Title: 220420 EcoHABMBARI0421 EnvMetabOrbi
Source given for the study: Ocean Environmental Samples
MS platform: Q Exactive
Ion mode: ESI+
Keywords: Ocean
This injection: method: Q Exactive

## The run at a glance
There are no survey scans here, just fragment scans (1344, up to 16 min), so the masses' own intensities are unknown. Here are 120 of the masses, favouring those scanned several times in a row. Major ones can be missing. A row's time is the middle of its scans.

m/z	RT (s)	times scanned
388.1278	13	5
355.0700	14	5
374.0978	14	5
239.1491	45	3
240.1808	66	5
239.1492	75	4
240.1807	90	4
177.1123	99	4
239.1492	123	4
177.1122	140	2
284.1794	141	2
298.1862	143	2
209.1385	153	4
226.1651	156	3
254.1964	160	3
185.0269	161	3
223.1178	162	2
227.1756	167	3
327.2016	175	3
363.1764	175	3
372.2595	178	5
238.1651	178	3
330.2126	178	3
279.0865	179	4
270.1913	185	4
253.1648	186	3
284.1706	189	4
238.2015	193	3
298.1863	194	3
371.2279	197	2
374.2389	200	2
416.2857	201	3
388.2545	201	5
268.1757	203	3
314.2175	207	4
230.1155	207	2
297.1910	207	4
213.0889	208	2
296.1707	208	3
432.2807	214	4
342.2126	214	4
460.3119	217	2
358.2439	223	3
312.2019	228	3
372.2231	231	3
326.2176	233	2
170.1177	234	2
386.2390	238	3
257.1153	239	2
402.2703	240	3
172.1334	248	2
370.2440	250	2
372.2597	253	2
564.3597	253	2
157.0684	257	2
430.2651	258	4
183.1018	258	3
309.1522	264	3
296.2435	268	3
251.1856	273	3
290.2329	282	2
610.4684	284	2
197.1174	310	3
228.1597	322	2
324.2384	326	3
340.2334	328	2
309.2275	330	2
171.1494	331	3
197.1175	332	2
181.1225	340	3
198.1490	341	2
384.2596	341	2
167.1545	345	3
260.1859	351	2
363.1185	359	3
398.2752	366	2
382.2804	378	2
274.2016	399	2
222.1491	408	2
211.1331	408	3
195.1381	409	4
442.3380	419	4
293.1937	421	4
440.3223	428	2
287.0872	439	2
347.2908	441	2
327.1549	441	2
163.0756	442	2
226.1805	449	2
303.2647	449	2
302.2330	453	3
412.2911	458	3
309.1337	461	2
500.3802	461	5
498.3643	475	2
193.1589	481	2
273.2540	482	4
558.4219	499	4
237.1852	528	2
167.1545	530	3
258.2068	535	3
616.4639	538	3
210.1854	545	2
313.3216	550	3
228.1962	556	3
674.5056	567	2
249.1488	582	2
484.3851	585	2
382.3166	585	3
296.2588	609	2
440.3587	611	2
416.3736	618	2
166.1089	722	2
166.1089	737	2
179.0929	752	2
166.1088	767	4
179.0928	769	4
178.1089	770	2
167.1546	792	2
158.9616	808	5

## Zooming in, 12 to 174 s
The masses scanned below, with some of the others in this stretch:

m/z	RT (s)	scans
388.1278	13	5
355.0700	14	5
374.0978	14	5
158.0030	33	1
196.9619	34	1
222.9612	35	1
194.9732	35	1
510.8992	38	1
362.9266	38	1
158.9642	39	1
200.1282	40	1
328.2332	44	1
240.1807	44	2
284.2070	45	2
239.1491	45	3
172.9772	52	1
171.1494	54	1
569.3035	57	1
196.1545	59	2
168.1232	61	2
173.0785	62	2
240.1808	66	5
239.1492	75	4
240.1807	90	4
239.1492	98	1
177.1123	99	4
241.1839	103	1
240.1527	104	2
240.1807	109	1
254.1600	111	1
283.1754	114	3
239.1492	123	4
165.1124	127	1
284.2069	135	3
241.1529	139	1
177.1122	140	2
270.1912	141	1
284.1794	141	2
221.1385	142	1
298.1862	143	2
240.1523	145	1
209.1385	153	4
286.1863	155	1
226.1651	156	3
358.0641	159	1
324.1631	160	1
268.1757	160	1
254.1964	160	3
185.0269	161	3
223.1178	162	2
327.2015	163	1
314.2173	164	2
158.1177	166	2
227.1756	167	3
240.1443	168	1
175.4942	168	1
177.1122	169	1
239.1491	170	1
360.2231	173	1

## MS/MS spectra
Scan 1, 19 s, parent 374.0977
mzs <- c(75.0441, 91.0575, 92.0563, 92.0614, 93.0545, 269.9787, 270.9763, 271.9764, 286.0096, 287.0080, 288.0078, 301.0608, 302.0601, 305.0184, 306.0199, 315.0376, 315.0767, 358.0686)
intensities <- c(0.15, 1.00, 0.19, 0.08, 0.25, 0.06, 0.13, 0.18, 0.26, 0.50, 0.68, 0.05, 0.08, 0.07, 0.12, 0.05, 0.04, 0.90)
By mass alone: 93.0545 C3H9O3+, 75.0441 C3H7O2+. Formula: undetermined. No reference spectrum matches.

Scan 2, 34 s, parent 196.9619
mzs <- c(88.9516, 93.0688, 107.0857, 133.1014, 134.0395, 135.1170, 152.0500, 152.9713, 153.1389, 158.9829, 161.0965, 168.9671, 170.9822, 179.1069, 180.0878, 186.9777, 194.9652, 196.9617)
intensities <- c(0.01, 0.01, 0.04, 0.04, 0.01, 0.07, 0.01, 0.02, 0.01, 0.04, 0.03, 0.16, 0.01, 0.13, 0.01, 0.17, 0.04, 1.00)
Mass differences fit CO to 168.9671. Formula: undetermined. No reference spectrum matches.

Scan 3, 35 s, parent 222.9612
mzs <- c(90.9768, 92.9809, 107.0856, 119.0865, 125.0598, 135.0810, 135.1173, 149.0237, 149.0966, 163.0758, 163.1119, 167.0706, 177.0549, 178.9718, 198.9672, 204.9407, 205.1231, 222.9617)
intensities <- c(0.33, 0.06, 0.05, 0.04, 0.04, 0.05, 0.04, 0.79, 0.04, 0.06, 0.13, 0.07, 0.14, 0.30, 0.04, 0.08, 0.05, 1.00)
Mass differences fit CO2 to 178.9718. Formula: undetermined. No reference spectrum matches.

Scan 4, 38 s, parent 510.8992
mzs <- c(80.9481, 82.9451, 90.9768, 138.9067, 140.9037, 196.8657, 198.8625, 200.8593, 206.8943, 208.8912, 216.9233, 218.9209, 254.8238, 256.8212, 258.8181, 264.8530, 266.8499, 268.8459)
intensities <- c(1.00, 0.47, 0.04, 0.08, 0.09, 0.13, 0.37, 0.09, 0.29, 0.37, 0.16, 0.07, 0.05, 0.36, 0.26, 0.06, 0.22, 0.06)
Likely inorganic or metal-containing ion.

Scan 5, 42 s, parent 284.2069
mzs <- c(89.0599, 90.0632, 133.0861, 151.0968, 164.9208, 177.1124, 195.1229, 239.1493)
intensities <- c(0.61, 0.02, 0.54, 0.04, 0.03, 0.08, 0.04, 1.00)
[M+NH4]+ of C12H26O6; best candidate, uncertain: 3,6,9,12,15-Pentaoxaheptadecan-1-ol, CCOCCOCCOCCOCCOCCO.
Annotated peaks:
  239.1493 = C10H23O6+ (loss of C2H7N)
  151.0968 = C6H15O4+ (loss of C6H15NO2)
  133.0861 = C6H13O3+
  89.0599 = C4H9O2+
Ranked candidates for C12H26O6 [M+NH4]+:
  3,6,9,12,15-Pentaoxaheptadecan-1-ol, CCOCCOCCOCCOCCOCCO, p=55%
  other, p=45%

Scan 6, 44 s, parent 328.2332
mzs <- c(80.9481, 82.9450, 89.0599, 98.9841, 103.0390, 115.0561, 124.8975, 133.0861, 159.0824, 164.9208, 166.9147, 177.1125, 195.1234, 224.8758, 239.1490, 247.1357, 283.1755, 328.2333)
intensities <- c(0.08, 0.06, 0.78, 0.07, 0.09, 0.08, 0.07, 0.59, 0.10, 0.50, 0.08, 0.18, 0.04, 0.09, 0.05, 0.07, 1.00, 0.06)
Likely formula C14H30O7 ([M+NH4]+, ion C14H34NO7+).
Annotated peaks:
  328.2333 = precursor
  283.1755 = C12H27O7+ (loss of C2H7N)
  239.1490 = C10H23O6+ (loss of C4H11NO)
  195.1234 = C8H19O5+ (loss of C6H15NO2)
  177.1125 = C8H17O4+
  133.0861 = C6H13O3+
  103.0390 = C4H7O3+
  89.0599 = C4H9O2+
Ranked candidates for C14H30O7 [M+NH4]+:
  CCOCCOCCOCCOCCOCCOCCO, p=35%
  other, p=65%

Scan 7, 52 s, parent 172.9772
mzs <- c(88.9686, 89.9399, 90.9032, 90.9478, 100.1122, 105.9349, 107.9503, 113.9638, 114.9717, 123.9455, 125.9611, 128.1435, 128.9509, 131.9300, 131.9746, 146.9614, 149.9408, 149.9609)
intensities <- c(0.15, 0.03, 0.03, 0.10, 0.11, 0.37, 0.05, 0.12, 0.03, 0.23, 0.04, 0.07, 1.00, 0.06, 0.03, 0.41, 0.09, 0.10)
Likely inorganic or metal-containing ion.

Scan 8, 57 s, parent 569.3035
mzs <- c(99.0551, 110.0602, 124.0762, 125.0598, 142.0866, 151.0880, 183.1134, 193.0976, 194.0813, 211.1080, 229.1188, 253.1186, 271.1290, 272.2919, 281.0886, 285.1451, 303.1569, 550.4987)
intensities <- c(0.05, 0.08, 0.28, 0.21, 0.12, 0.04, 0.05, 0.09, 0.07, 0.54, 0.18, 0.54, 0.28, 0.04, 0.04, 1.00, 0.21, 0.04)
By mass alone: 142.0866 C7H12NO2+, 125.0598 C7H9O2+, 124.0762 C7H10NO+, 110.0602 C6H8NO+, 99.0551 C4H7N2O+. Formula: undetermined. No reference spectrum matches.

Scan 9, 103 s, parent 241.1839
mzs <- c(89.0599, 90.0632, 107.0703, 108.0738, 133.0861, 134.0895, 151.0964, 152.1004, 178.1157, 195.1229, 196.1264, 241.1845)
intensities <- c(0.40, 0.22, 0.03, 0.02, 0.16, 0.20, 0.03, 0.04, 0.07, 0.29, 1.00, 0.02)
The ion is C10H26NO5+. What was isolated is the M+1 isotope of that ion.

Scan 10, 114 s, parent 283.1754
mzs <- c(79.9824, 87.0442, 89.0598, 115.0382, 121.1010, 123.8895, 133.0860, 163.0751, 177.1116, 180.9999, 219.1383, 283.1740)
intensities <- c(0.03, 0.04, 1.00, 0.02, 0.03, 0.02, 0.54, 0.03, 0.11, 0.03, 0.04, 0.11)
Likely Hexaethylene glycol, OCCOCCOCCOCCOCCOCCO (C12H26O7, [M+H]+).
Annotated peaks:
  283.1740 = precursor
  177.1116 = C8H17O4+ (loss of C4H10O3)
  133.0860 = C6H13O3+ (loss of C6H14O4)
  89.0598 = C4H9O2+ (loss of C8H18O5)
Ranked candidates for C12H26O7 [M+H]+:
  Hexaethylene glycol, OCCOCCOCCOCCOCCOCCO, p=82%
  other, p=18%

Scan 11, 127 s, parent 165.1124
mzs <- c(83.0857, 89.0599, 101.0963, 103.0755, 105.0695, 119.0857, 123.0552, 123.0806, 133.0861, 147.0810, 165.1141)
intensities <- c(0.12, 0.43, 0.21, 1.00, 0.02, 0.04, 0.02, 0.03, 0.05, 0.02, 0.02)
Likely Triethylene glycol monomethyl ether, COCCOCCOCCO (C7H16O4, [M+H]+).
Annotated peaks:
  165.1141 = precursor
  133.0861 = C6H13O3+ (loss of CH4O)
  103.0755 = C5H11O2+ (loss of C2H6O2)
  101.0963 = C6H13O+ (loss of CH2O2 + H2O)
  89.0599 = C4H9O2+ (loss of C3H8O2)
  83.0857 = C6H11+
Ranked candidates for C7H16O4 [M+H]+:
  Triethylene glycol monomethyl ether, COCCOCCOCCO, p=72%
  other, p=28%

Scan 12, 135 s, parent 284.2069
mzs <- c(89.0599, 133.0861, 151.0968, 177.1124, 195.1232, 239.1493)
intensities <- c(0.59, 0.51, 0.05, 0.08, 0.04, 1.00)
[M+NH4]+ of C12H26O6; best candidate, uncertain: 3,6,9,12,15-Pentaoxaheptadecan-1-ol, CCOCCOCCOCCOCCOCCO.
Annotated peaks:
  239.1493 = C10H23O6+ (loss of C2H7N)
  151.0968 = C6H15O4+ (loss of C6H15NO2)
  133.0861 = C6H13O3+
  89.0599 = C4H9O2+
Ranked candidates for C12H26O6 [M+NH4]+:
  3,6,9,12,15-Pentaoxaheptadecan-1-ol, CCOCCOCCOCCOCCOCCO, p=55%
  other, p=45%

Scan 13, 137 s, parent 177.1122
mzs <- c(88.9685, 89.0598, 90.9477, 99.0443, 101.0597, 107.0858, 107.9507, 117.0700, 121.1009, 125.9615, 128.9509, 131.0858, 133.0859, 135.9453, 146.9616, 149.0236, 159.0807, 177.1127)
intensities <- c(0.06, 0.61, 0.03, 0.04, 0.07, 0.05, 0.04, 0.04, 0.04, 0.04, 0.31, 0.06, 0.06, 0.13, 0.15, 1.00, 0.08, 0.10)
The ion is C8H17O4+. Much of the strong signal is not assigned to this ion.

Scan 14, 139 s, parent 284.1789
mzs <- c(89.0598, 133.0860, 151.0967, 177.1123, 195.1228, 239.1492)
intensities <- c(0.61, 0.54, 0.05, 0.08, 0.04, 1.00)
Likely formula C12H26O7 ([M+H]+, ion C12H27O7+). What was isolated is the M+1 isotope of that ion.

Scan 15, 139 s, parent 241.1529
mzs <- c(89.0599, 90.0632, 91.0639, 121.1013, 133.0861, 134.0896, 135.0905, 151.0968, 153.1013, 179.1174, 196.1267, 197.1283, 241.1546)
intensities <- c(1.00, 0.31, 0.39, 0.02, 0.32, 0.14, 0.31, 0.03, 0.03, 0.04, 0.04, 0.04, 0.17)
Likely formula C12H20N2O3 ([M+H]+, ion C12H21N2O3+).
Annotated peaks:
  241.1546 = precursor
  197.1283 = C10H17N2O2+ (loss of C2H4O)
  179.1174 = C10H15N2O+ (loss of C2H6O2)

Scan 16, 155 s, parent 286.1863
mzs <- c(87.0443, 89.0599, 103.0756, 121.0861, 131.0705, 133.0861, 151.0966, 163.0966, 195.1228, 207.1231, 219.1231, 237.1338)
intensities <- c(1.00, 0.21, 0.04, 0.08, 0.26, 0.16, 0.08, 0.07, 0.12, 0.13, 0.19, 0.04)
Likely formula C11H24O7 ([M+NH4]+, ion C11H28NO7+). Likely class: Organooxygen compounds.
Annotated peaks:
  237.1338 = C10H21O6+
  219.1231 = C10H19O5+
  207.1231 = C9H19O5+
  195.1228 = C8H19O5+ (loss of C3H9NO2)
  151.0966 = C6H15O4+ (loss of C5H13NO3)
  133.0861 = C6H13O3+
  131.0705 = C6H11O3+
  121.0861 = C5H13O3+ (loss of C6H15NO4)
  103.0756 = C5H11O2+
  89.0599 = C4H9O2+
  87.0443 = C4H7O2+
Ranked candidates for C11H24O7 [M+NH4]+:
  COC(O)COCCOCCOCCOCCO, p=23%
  other, p=77%

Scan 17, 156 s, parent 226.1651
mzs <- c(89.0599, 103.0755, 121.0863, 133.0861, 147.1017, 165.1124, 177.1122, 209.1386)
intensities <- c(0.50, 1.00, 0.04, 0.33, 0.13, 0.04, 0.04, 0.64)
Likely COCCOCCOCCOCCO (C9H20O5, [M+NH4]+).
Annotated peaks:
  209.1386 = C9H21O5+ (loss of NH3)
  165.1124 = C7H17O4+ (loss of C2H7NO)
  147.1017 = C7H15O3+
  133.0861 = C6H13O3+
  121.0863 = C5H13O3+ (loss of C4H11NO2)
  103.0755 = C5H11O2+
  89.0599 = C4H9O2+
Ranked candidates for C9H20O5 [M+NH4]+:
  COCCOCCOCCOCCO, p=81%
  other, p=19%

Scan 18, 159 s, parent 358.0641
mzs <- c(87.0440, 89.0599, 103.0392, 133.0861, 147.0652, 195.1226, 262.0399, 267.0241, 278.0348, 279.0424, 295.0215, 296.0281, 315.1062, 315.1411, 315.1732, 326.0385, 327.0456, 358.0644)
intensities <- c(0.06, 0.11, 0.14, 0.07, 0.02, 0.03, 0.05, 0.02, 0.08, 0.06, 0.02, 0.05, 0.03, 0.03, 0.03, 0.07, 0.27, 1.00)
Mass differences fit CH4O to 326.0385. By mass alone: 147.0652 C6H11O4+, 133.0861 C6H13O3+, 103.0392 C4H7O3+, 89.0599 C4H9O2+, 87.0440 C4H7O2+. Often a marker: 133.0861 (polyethylene glycol unit), 89.0599 (polyethylene glycol unit); isomers are possible. Formula: undetermined. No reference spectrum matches.

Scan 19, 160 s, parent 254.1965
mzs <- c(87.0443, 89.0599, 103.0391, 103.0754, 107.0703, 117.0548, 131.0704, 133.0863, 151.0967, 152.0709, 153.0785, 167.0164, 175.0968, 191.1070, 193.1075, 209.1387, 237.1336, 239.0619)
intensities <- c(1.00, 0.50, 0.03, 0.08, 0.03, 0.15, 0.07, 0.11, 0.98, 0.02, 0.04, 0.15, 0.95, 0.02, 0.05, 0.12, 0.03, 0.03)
Likely formula C11H24O5 ([M+NH4]+, ion C11H28NO5+).
Annotated peaks:
  209.1387 = C9H21O5+ (loss of C2H7N)
  151.0967 = C6H15O4+ (loss of C5H13NO)
  133.0863 = C6H13O3+
  131.0704 = C6H11O3+
  117.0548 = C5H9O3+
  103.0754 = C5H11O2+
  89.0599 = C4H9O2+
  87.0443 = C4H7O2+

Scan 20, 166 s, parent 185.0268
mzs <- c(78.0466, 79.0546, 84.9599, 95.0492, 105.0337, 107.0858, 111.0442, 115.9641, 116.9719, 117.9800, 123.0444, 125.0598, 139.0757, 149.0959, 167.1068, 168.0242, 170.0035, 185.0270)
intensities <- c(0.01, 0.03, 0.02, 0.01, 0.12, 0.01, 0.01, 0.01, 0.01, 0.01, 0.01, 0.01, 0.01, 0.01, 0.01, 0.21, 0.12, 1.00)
Tentative composition C8H9O3S+.
Annotated peaks:
  185.0270 = precursor
  170.0035 = C7H6O3S+•
  168.0242 = C8H8O2S+•
  125.0598 = C7H9O2+ (loss of COS)
  123.0444 = C7H7O2+ (loss of CH2OS)
  111.0442 = C6H7O2+ (loss of C2H2OS)
  105.0337 = C7H5O+ (loss of CH4O2S)
  79.0546 = C6H7+ (loss of C2H2O3S)

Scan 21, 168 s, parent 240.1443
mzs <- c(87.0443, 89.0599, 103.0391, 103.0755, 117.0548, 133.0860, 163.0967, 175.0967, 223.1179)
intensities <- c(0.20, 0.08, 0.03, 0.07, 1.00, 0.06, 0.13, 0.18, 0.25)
The ion is C9H22NO6+. Likely class: Carboxylic acids and derivatives.
Annotated peaks:
  223.1179 = C9H19O6+ (loss of NH3)
  175.0967 = C8H15O4+
  163.0967 = C7H15O4+ (loss of C2H7NO2)
  133.0860 = C6H13O3+ (loss of C3H9NO3)
  117.0548 = C5H9O3+
  103.0755 = C5H11O2+ (loss of C4H11NO4)
  89.0599 = C4H9O2+ (loss of C5H13NO4)
  87.0443 = C4H7O2+

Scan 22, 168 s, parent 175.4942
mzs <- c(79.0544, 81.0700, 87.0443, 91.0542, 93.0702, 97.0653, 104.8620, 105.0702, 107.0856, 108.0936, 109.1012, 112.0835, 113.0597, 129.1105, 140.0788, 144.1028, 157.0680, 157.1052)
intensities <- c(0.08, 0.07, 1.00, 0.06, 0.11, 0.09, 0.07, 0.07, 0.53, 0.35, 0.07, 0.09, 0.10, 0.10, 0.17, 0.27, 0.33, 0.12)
Likely siloxane background ion. A better scan would help confirm this.

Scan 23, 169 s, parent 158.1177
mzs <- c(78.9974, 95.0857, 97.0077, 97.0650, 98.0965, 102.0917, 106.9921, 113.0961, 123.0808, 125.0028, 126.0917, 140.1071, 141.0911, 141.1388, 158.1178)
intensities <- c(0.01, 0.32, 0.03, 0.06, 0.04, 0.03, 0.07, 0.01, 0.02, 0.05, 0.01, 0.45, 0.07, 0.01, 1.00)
Likely formula C8H15NO2 ([M+H]+, ion C8H16NO2+).
Annotated peaks:
  158.1178 = precursor
  141.0911 = C8H13O2+ (loss of NH3)
  140.1071 = C8H14NO+ (loss of H2O)
  123.0808 = C8H11O+ (loss of H2O + NH3)
  102.0917 = C5H12NO+ (loss of C3H4O)
  98.0965 = C6H12N+ (loss of C2H4O2)
  97.0650 = C6H9O+ (loss of C2H7NO)
  95.0857 = C7H11+ (loss of CH5NO2)

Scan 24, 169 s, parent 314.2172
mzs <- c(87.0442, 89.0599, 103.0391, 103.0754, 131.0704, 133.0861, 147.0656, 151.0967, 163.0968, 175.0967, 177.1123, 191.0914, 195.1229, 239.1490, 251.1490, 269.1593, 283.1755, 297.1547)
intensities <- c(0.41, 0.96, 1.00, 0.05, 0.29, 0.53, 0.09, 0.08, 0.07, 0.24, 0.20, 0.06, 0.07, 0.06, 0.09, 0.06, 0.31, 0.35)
Tentative composition C13H32NO7+.
Annotated peaks:
  283.1755 = C12H27O7+ (loss of CH5N)
  269.1593 = C11H25O7+ (loss of C2H7N)
  251.1490 = C11H23O6+
  239.1490 = C10H23O6+ (loss of C3H9NO)
  195.1229 = C8H19O5+ (loss of C5H13NO2)
  163.0968 = C7H15O4+
  151.0967 = C6H15O4+ (loss of C7H17NO3)
  147.0656 = C6H11O4+
  133.0861 = C6H13O3+
  131.0704 = C6H11O3+
  103.0754 = C5H11O2+
  103.0391 = C4H7O3+
  89.0599 = C4H9O2+
  87.0442 = C4H7O2+

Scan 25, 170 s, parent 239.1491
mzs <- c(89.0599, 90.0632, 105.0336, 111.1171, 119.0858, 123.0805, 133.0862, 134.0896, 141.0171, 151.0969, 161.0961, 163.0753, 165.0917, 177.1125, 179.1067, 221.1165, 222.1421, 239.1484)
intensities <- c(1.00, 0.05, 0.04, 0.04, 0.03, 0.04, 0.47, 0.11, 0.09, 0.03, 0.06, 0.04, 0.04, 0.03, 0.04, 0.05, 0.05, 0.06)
Likely pentaethylene glycol, OCCOCCOCCOCCOCCO (C10H22O6, [M+H]+).
Annotated peaks:
  239.1484 = precursor
  133.0862 = C6H13O3+ (loss of C4H10O3)
  105.0336 = C7H5O+
  89.0599 = C4H9O2+ (loss of C6H14O4)
Ranked candidates for C10H22O6 [M+H]+:
  pentaethylene glycol, OCCOCCOCCOCCOCCO, p=85%
  other, p=15%

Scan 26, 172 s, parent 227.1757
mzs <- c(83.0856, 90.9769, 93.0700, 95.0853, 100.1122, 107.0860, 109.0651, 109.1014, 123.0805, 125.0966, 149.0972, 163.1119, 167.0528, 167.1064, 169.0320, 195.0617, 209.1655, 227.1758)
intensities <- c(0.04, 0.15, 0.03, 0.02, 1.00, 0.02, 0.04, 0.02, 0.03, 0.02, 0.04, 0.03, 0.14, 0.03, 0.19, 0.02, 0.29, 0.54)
The ion is C12H23N2O2+.
Annotated peaks:
  227.1758 = precursor
  209.1655 = C12H21N2O+ (loss of H2O)
  100.1122 = C6H14N+ (loss of C6H9NO2)
  83.0856 = C6H11+ (loss of C6H12N2O2)

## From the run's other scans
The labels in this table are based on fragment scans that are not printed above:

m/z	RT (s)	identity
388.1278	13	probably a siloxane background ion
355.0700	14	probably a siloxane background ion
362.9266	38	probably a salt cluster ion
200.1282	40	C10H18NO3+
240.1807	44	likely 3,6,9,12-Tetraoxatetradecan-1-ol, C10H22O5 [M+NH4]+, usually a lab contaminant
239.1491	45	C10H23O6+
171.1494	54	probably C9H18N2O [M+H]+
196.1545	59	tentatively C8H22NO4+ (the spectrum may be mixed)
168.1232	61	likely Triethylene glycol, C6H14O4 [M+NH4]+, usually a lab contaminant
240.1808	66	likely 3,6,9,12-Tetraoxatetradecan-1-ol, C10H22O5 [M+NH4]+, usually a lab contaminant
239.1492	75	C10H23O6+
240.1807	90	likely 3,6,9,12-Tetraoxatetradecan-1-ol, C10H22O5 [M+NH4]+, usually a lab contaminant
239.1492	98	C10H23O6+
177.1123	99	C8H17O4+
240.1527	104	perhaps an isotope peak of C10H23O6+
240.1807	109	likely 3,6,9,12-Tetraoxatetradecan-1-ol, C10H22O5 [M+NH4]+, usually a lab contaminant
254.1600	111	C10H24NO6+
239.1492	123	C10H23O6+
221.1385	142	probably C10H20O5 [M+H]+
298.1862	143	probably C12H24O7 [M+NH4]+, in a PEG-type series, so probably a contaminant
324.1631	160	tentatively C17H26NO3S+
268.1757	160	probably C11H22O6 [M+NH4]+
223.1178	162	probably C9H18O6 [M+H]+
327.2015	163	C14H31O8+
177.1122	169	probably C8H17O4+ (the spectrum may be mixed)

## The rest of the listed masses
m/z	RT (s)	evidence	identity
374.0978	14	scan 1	unknown
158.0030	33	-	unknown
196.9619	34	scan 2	unknown
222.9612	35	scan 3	unknown
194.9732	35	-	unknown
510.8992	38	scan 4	probably an inorganic or metal-containing ion
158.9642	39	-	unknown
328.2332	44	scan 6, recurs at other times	probably C14H30O7 [M+NH4]+ (perhaps background, or a peak's tail)
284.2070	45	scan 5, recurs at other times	tentatively 3,6,9,12,15-Pentaoxaheptadecan-1-ol, C12H26O6 [M+NH4]+, usually a lab contaminant (perhaps background, or a peak's tail)
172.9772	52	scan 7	probably an inorganic or metal-containing ion
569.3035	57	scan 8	unknown
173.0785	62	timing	probably [M+Na]+ of the molecule that gives 168.1232 (likely Triethylene glycol), usually a lab contaminant
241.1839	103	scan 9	perhaps an isotope peak of C10H26NO5+
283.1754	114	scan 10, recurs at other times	likely Hexaethylene glycol, C12H26O7 [M+H]+, usually a lab contaminant (perhaps background, or a peak's tail)
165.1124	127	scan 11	likely Triethylene glycol monomethyl ether, C7H16O4 [M+H]+, usually a lab contaminant
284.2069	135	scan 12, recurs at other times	tentatively 3,6,9,12,15-Pentaoxaheptadecan-1-ol, C12H26O6 [M+NH4]+, usually a lab contaminant (perhaps background, or a peak's tail)
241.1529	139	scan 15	probably C12H20N2O3 [M+H]+
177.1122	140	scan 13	probably C8H17O4+ (the spectrum may be mixed)
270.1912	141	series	likely an ethoxylated polymer, one of a series with steps of C2H4O
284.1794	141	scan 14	perhaps an isotope peak of C12H27O7+
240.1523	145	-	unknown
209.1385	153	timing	probably [M+H]+ of the molecule that gives 226.1651 (likely COCCOCCOCCOCCO), usually a lab contaminant
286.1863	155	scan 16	probably C11H24O7 [M+NH4]+, in a PEG-type series, so probably a contaminant
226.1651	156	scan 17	likely COCCOCCOCCOCCO, C9H20O5 [M+NH4]+, usually a lab contaminant
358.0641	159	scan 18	unknown
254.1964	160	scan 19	probably C11H24O5 [M+NH4]+
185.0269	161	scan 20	tentatively C8H9O3S+
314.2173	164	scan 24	tentatively C13H32NO7+, in a PEG-type series, so probably a contaminant
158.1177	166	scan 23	probably C8H15NO2 [M+H]+
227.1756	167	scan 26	C12H23N2O2+
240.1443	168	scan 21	C9H22NO6+
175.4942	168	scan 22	probably a siloxane background ion
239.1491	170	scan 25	likely pentaethylene glycol, C10H22O6 [M+H]+, usually a lab contaminant
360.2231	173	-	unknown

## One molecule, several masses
- At 61 s, 2 masses probably come from one molecule, likely Triethylene glycol (C6H14O4), usually a lab contaminant: 168.1232 [M+NH4]+ and 173.0785 [M+Na]+.
- At 156 s, 2 masses probably come from one molecule, likely COCCOCCOCCOCCO (C9H20O5), usually a lab contaminant: 226.1651 [M+NH4]+ and 209.1385 [M+H]+.